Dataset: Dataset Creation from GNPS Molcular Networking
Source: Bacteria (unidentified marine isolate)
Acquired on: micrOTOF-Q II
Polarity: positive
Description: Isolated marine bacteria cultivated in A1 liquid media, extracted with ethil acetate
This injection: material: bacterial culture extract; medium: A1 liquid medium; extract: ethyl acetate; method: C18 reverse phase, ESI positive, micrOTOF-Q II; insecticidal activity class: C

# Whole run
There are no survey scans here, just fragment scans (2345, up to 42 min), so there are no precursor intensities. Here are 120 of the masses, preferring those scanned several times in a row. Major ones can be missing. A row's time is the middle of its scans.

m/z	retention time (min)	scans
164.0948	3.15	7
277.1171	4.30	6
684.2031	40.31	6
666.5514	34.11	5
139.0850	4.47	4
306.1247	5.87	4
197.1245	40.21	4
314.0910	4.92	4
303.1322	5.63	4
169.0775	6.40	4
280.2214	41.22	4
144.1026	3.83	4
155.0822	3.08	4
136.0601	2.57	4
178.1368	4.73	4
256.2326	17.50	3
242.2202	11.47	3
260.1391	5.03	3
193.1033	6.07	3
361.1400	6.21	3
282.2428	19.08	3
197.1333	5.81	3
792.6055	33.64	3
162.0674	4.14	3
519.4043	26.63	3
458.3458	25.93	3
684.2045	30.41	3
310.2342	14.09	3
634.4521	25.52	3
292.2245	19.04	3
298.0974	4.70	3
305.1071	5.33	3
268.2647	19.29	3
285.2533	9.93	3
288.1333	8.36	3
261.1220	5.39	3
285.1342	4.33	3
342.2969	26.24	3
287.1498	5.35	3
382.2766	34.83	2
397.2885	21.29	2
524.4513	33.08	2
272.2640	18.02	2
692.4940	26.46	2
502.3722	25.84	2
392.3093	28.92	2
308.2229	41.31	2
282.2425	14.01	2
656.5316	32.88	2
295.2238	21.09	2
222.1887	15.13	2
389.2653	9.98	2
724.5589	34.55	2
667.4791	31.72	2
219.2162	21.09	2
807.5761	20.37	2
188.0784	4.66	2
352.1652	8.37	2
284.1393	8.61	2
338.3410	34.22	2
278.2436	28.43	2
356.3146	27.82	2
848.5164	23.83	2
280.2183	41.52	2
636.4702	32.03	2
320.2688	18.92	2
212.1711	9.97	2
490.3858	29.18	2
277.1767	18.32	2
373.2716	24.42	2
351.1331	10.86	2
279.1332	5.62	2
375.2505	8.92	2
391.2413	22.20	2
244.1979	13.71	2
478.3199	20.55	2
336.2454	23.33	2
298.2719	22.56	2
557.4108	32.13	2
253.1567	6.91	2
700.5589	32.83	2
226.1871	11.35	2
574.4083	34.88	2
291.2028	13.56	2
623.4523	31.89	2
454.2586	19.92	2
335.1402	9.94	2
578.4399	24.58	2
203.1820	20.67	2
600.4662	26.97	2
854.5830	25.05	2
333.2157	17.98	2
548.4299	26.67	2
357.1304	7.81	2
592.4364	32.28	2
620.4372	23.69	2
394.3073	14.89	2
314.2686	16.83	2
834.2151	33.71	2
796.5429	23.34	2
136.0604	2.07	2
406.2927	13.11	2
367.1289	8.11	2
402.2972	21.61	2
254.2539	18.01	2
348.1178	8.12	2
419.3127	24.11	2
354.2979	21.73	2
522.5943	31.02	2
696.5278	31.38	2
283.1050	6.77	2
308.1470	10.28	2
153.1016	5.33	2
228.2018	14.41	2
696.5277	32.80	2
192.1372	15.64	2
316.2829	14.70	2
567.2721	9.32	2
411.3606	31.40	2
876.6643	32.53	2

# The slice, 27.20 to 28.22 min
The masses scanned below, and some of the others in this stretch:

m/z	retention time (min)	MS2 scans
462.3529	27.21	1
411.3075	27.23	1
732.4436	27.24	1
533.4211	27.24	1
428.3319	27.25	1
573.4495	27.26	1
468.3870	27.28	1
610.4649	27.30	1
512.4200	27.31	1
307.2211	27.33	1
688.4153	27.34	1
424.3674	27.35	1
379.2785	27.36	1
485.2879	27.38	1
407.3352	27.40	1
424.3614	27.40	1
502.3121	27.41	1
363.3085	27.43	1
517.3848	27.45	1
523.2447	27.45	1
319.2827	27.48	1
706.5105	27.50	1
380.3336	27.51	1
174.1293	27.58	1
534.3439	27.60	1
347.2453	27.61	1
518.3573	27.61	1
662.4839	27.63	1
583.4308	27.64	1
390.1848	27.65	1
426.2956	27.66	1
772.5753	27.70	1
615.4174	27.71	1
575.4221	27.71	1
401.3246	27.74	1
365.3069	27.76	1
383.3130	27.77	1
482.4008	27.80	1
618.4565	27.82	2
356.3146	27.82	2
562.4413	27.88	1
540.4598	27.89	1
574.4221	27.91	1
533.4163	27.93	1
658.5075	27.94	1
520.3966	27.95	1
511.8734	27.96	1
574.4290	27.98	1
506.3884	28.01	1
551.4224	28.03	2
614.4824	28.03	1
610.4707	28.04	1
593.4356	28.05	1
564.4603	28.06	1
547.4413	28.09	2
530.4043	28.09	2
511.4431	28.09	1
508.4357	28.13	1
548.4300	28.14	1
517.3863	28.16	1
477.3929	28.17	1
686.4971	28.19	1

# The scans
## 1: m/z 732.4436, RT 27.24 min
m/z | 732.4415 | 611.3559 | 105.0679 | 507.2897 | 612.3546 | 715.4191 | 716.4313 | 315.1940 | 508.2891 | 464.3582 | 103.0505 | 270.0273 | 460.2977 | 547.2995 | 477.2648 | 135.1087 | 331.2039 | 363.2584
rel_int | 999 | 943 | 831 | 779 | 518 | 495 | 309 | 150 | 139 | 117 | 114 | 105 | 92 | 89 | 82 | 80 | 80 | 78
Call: Neutral losses: NH3 to 715.4191. Candidate ion formulas, none certain: C39H62N3O10+, score 0.30; C36H66N3O10S+, score 0.14; C44H62NO8+, score 0.11.

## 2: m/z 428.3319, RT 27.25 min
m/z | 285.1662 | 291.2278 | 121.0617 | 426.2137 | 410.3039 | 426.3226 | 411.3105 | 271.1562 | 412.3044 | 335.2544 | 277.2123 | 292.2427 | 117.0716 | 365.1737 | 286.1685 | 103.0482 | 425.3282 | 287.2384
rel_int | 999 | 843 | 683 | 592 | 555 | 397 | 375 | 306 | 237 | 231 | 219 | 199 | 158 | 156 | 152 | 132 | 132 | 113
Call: Tentative composition C24H46NO5+. A better scan would help confirm this.

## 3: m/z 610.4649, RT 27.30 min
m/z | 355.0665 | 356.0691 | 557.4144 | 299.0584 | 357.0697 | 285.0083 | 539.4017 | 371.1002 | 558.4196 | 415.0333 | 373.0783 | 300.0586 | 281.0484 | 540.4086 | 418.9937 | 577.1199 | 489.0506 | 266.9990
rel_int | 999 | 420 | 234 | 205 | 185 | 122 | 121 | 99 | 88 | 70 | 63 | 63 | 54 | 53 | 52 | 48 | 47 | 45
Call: Ion C35H64NO7+, likely [M+NH4]+ of C35H60O7; structure open. Some main peaks are unassigned, so the spectrum may be mixed.

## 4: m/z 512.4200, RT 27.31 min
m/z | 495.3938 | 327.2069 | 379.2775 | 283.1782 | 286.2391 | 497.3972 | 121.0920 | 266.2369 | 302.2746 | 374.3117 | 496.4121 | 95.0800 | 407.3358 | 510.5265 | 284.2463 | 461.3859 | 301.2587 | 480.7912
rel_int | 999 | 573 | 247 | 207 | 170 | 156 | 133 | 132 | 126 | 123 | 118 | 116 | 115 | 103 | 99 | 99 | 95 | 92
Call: Neutral losses: NH3 to 495.3938. Candidate ion formulas, none certain: C32H54N3O2+, score 0.73. If C32H54N3O2+: assigned product ions: 495.3938 C32H51N2O2+, 407.3358 C28H43N2+, 374.3117 C23H40N3O+, 327.2069 C20H27N2O2+, 283.1782 C18H23N2O+.

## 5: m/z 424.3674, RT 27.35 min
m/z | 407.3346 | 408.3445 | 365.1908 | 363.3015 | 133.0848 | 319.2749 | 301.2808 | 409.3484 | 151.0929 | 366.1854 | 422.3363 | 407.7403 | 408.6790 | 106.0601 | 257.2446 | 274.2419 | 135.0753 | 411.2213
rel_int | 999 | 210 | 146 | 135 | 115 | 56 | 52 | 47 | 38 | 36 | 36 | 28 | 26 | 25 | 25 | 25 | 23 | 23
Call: [M+NH4]+ of C22H46O6; a weak lead is Laureth-5, CCCCCCCCCCCCOCCOCCOCCOCCOCCO or something close to it. (p = 0.60). Class: Organooxygen compounds. A better scan would help confirm this.
Annotated peaks: 407.3346 C22H47O6+ loss of NH3

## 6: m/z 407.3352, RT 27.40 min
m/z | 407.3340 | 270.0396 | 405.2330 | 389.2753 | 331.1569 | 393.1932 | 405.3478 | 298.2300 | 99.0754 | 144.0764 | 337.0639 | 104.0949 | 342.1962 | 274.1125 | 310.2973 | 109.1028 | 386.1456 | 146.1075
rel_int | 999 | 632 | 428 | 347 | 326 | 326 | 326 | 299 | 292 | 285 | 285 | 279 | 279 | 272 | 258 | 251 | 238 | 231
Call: Tentative composition C22H47O6+. Another ion of the same compound would help confirm this. Some main peaks are unassigned, so the spectrum may be mixed.

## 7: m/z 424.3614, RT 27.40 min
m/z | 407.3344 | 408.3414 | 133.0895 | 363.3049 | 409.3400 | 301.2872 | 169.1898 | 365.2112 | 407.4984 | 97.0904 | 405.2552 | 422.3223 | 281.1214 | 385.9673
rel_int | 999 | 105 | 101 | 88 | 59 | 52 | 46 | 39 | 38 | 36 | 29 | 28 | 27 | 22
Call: [M+NH4]+ of C22H46O6; a weak lead is Laureth-5, CCCCCCCCCCCCOCCOCCOCCOCCOCCO or something close to it. (p = 0.63). Class: Organooxygen compounds.
Annotated peaks: 363.3049 C20H43O5+ loss of C2H7NO | 407.3344 C22H47O6+ loss of NH3

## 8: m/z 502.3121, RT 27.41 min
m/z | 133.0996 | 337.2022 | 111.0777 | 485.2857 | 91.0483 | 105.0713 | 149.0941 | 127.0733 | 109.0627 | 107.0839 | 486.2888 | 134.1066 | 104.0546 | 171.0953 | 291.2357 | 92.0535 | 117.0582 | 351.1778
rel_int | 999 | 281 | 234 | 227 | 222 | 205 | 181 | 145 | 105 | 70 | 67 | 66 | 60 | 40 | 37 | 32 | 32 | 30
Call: Neutral losses: NH3 to 485.2857. Candidate ion formulas, none certain: C24H44N3O8+, score 0.65. If C24H44N3O8+: fragment formulas: 485.2857 C24H41N2O8+, 133.0996 C10H13+, 107.0839 C8H11+, 105.0713 C8H9+, 91.0483 C2H7N2O2+. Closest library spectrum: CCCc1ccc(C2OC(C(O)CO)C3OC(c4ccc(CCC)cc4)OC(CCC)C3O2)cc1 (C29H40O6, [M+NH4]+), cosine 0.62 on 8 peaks; too weak to name it.

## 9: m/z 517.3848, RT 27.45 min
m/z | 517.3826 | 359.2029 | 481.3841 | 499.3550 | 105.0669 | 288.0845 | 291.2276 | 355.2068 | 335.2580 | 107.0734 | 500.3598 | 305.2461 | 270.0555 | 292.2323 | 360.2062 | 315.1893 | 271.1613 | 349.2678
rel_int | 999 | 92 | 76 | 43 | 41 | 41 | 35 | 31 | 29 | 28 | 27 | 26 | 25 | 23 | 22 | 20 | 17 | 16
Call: Neutral losses: NH3 to 500.3598.

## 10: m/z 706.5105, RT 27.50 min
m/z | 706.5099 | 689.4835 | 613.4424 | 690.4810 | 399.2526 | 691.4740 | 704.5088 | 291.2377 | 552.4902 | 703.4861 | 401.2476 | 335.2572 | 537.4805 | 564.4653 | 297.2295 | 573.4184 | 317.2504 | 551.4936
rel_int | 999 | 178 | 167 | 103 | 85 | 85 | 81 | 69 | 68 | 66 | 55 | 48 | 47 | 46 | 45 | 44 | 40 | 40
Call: Neutral losses: NH3 to 689.4835.

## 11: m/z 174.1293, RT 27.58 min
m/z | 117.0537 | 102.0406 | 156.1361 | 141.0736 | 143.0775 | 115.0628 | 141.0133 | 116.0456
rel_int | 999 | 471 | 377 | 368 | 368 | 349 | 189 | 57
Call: Tentative composition C12H16N+. A better scan would help confirm this. Some main peaks are unassigned, so the spectrum may be mixed.

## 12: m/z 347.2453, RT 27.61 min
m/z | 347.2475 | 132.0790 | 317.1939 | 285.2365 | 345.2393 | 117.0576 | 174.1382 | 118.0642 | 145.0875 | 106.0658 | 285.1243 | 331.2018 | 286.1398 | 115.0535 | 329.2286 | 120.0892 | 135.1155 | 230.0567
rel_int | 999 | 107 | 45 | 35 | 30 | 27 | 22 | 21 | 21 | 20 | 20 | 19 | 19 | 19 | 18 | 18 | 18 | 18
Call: Candidate ion formulas, none certain: C19H31N4O2+, score 0.10.

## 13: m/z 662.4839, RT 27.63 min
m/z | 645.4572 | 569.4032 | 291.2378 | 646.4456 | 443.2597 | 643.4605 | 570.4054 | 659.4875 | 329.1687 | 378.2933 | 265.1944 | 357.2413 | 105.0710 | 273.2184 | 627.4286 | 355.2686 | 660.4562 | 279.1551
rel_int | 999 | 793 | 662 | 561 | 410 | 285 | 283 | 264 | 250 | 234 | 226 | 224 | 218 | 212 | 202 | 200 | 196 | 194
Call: Tentative composition C35H68NO10+. A better scan would help confirm this. (p = 0.79).
Annotated peaks: 105.0710 C8H9+ | 265.1944 C20H25+ | 273.2184 C19H29O+ | 279.1551 C16H23O4+ | 357.2413 C23H33O3+ | 569.4032 C32H57O8+ | 645.4572 C35H65O10+ loss of NH3 | 646.4456 C34H64NO10+ loss of CH4

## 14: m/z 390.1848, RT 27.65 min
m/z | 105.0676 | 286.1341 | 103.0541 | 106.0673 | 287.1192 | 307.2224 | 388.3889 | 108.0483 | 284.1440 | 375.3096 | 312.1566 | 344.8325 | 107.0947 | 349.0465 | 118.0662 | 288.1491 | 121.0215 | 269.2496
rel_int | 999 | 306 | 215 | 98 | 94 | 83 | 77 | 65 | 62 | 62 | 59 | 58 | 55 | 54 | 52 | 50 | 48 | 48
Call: Candidate ion formulas, none certain: C20H28N3O3S+, score 0.18.

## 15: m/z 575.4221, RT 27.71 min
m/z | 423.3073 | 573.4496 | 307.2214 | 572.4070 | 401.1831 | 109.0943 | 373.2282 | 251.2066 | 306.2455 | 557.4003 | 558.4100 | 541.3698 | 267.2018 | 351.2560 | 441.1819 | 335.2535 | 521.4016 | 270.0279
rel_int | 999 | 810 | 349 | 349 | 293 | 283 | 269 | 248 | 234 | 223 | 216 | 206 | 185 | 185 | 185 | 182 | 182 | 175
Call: Unknown.

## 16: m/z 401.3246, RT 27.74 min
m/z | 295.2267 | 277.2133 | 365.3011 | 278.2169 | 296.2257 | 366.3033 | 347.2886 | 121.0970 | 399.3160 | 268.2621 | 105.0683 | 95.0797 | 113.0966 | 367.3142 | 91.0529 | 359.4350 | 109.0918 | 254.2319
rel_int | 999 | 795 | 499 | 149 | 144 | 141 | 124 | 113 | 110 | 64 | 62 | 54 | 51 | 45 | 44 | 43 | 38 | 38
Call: Neutral losses: 2 H2O to 365.3011, 3 H2O to 347.2886.

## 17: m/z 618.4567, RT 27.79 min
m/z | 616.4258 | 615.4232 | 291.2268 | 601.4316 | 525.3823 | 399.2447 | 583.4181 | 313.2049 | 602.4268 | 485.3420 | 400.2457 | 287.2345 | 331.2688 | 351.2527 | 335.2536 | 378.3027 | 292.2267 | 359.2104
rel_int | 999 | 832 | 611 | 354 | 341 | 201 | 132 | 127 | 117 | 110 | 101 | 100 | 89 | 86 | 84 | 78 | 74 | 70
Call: Tentative composition C33H64NO9+. A better scan would help confirm this.

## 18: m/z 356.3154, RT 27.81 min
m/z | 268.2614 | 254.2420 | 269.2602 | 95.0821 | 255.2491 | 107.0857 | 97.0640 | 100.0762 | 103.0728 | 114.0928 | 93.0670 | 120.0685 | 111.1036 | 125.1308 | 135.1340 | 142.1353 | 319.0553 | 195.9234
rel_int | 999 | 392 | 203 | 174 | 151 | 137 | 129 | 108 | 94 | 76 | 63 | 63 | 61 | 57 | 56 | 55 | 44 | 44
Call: Tentative composition C21H42NO3+. (p = 0.76).
Annotated peaks: 97.0640 C6H9O+ | 100.0762 C5H10NO+ | 107.0857 C8H11+ | 125.1308 C9H17+ | 268.2614 C17H34NO+ loss of C4H8O2

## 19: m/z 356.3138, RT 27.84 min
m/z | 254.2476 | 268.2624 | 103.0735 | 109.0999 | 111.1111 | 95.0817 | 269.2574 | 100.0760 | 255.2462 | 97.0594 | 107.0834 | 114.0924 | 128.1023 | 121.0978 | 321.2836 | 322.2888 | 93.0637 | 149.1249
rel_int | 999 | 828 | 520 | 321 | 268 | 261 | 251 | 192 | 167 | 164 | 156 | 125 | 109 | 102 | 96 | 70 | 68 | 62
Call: Tentative composition C21H42NO3+. A better scan would help confirm this. (p = 0.75).
Annotated peaks: 100.0760 C5H10NO+ | 103.0735 C5H11O2+ | 107.0834 C8H11+ | 109.0999 C8H13+ | 114.0924 C6H12NO+ | 254.2476 C16H32NO+ loss of C5H10O2 | 268.2624 C17H34NO+ loss of C4H8O2

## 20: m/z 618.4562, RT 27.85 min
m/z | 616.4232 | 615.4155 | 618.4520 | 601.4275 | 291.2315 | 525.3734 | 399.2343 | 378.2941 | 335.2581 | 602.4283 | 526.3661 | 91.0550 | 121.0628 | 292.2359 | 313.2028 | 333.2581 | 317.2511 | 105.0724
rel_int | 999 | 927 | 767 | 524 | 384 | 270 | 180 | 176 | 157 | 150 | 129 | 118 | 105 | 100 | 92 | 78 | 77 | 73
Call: Tentative composition C33H64NO9+. A better scan would help confirm this.

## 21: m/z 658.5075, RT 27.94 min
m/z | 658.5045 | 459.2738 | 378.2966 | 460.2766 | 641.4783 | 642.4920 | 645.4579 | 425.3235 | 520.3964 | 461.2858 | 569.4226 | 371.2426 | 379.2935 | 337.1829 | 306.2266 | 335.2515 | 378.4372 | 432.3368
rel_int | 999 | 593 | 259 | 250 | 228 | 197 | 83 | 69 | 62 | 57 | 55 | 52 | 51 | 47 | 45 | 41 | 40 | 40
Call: Neutral losses: NH3 to 641.4783.

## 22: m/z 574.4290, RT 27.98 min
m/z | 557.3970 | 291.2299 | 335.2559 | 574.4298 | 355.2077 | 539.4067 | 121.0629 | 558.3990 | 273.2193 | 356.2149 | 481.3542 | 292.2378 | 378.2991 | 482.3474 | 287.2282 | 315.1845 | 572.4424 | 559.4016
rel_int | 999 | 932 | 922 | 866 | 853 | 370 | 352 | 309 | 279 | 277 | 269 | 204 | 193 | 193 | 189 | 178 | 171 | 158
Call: Tentative composition C31H60NO8+.

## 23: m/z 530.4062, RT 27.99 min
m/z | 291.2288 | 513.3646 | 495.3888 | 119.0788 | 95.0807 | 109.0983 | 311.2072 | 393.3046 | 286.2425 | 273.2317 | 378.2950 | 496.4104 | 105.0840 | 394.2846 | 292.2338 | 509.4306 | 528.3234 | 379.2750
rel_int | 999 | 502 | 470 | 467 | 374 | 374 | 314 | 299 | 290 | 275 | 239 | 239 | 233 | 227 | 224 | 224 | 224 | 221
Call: Tentative composition C29H56NO7+. A better scan would help confirm this.

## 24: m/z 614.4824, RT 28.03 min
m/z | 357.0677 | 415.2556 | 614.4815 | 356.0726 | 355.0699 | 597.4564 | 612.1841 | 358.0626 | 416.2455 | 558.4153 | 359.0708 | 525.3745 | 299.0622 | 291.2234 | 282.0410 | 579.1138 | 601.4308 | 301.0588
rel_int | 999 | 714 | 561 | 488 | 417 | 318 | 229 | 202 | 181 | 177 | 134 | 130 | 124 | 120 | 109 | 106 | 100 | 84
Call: Neutral losses: NH3 to 597.4564, C4H8 to 558.4153.

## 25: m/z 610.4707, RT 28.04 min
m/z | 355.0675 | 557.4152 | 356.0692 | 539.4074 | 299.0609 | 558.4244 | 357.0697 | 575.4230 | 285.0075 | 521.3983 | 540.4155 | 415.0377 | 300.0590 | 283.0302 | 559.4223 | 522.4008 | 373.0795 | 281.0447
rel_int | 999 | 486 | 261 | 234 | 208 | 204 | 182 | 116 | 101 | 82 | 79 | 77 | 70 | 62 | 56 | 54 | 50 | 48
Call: Ion C35H64NO7+, likely [M+NH4]+ of C35H60O7; structure open. Some main peaks are unassigned, so the spectrum may be mixed.

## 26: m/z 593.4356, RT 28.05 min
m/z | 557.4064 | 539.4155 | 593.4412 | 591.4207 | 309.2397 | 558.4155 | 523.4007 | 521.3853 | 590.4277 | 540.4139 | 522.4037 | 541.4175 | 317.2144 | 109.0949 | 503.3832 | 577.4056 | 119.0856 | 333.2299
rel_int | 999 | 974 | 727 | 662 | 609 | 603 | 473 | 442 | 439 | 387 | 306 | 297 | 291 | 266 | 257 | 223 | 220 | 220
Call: Tentative composition C35H61O7+. Another ion of the same compound would help confirm this.

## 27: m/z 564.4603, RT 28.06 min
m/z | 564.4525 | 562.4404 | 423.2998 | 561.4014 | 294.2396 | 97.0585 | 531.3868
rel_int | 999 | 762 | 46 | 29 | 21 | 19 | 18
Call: Candidate ion formulas, none certain: C34H62NO5+, score 0.30.

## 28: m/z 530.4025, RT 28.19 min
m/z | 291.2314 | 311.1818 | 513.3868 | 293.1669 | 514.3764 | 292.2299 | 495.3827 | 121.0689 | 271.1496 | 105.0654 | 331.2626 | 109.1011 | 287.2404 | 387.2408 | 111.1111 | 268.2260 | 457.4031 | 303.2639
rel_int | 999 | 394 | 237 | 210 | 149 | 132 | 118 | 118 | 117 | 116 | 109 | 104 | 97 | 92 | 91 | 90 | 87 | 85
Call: Tentative composition C29H56NO7+. A better scan would help confirm this.

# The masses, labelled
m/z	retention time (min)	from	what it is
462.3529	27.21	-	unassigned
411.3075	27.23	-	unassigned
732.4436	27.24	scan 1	unassigned
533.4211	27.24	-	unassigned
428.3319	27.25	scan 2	tentatively C24H46NO5+
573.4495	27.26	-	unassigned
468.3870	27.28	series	likely an ethoxylated polymer, one of a series with steps of C2H4O
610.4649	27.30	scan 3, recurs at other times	probably C35H60O7 [M+NH4]+ (the spectrum may be mixed) (perhaps background, or a peak's tail)
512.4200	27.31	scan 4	unassigned
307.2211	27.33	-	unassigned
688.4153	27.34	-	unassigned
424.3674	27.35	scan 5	tentatively Laureth-5 or an isomer, C22H46O6 [M+NH4]+, usually a lab contaminant
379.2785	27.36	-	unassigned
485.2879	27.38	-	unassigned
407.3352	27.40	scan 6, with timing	probably [M+H]+ of the molecule that gives 424.3614 (tentatively Laureth-5 or an isomer), usually a lab contaminant
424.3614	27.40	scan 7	tentatively Laureth-5 or an isomer, C22H46O6 [M+NH4]+, usually a lab contaminant
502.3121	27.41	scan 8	unassigned
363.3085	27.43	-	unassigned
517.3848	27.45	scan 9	unassigned
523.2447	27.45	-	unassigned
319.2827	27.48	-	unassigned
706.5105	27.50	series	likely an ethoxylated polymer, one of a series with steps of C2H4O
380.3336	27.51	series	likely an ethoxylated polymer, one of a series with steps of C2H4O
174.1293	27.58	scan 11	tentatively C12H16N+ (the spectrum may be mixed)
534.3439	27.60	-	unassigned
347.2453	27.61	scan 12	unassigned
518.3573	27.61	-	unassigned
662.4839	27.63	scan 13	tentatively C35H68NO10+, in a PEG-type series, so probably a contaminant
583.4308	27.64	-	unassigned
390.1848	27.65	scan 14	unassigned
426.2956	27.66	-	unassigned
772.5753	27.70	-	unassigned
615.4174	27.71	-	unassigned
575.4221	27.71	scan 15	unassigned
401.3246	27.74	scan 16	unassigned
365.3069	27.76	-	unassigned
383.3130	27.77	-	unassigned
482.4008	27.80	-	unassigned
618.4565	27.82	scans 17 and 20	tentatively C33H64NO9+, in a PEG-type series, so probably a contaminant
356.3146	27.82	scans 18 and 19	tentatively C21H42NO3+
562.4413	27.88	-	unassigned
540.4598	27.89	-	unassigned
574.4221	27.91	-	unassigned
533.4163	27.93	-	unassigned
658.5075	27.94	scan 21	unassigned
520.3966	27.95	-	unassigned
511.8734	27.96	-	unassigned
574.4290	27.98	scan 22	tentatively C31H60NO8+, in a PEG-type series, so probably a contaminant
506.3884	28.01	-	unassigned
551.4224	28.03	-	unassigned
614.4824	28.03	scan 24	unassigned
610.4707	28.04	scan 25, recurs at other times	probably C35H60O7 [M+NH4]+ (the spectrum may be mixed) (perhaps background, or a peak's tail)
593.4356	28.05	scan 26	tentatively C35H61O7+
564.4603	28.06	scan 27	unassigned
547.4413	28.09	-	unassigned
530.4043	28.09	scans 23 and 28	tentatively C29H56NO7+, in a PEG-type series, so probably a contaminant
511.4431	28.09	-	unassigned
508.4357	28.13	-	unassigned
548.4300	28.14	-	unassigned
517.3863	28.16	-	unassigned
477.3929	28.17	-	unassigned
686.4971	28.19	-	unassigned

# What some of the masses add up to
- At 27.40 min, 2 masses probably come from one molecule, tentatively Laureth-5 or an isomer (C22H46O6), usually a lab contaminant: 424.3614 [M+NH4]+ and 407.3352 [M+H]+.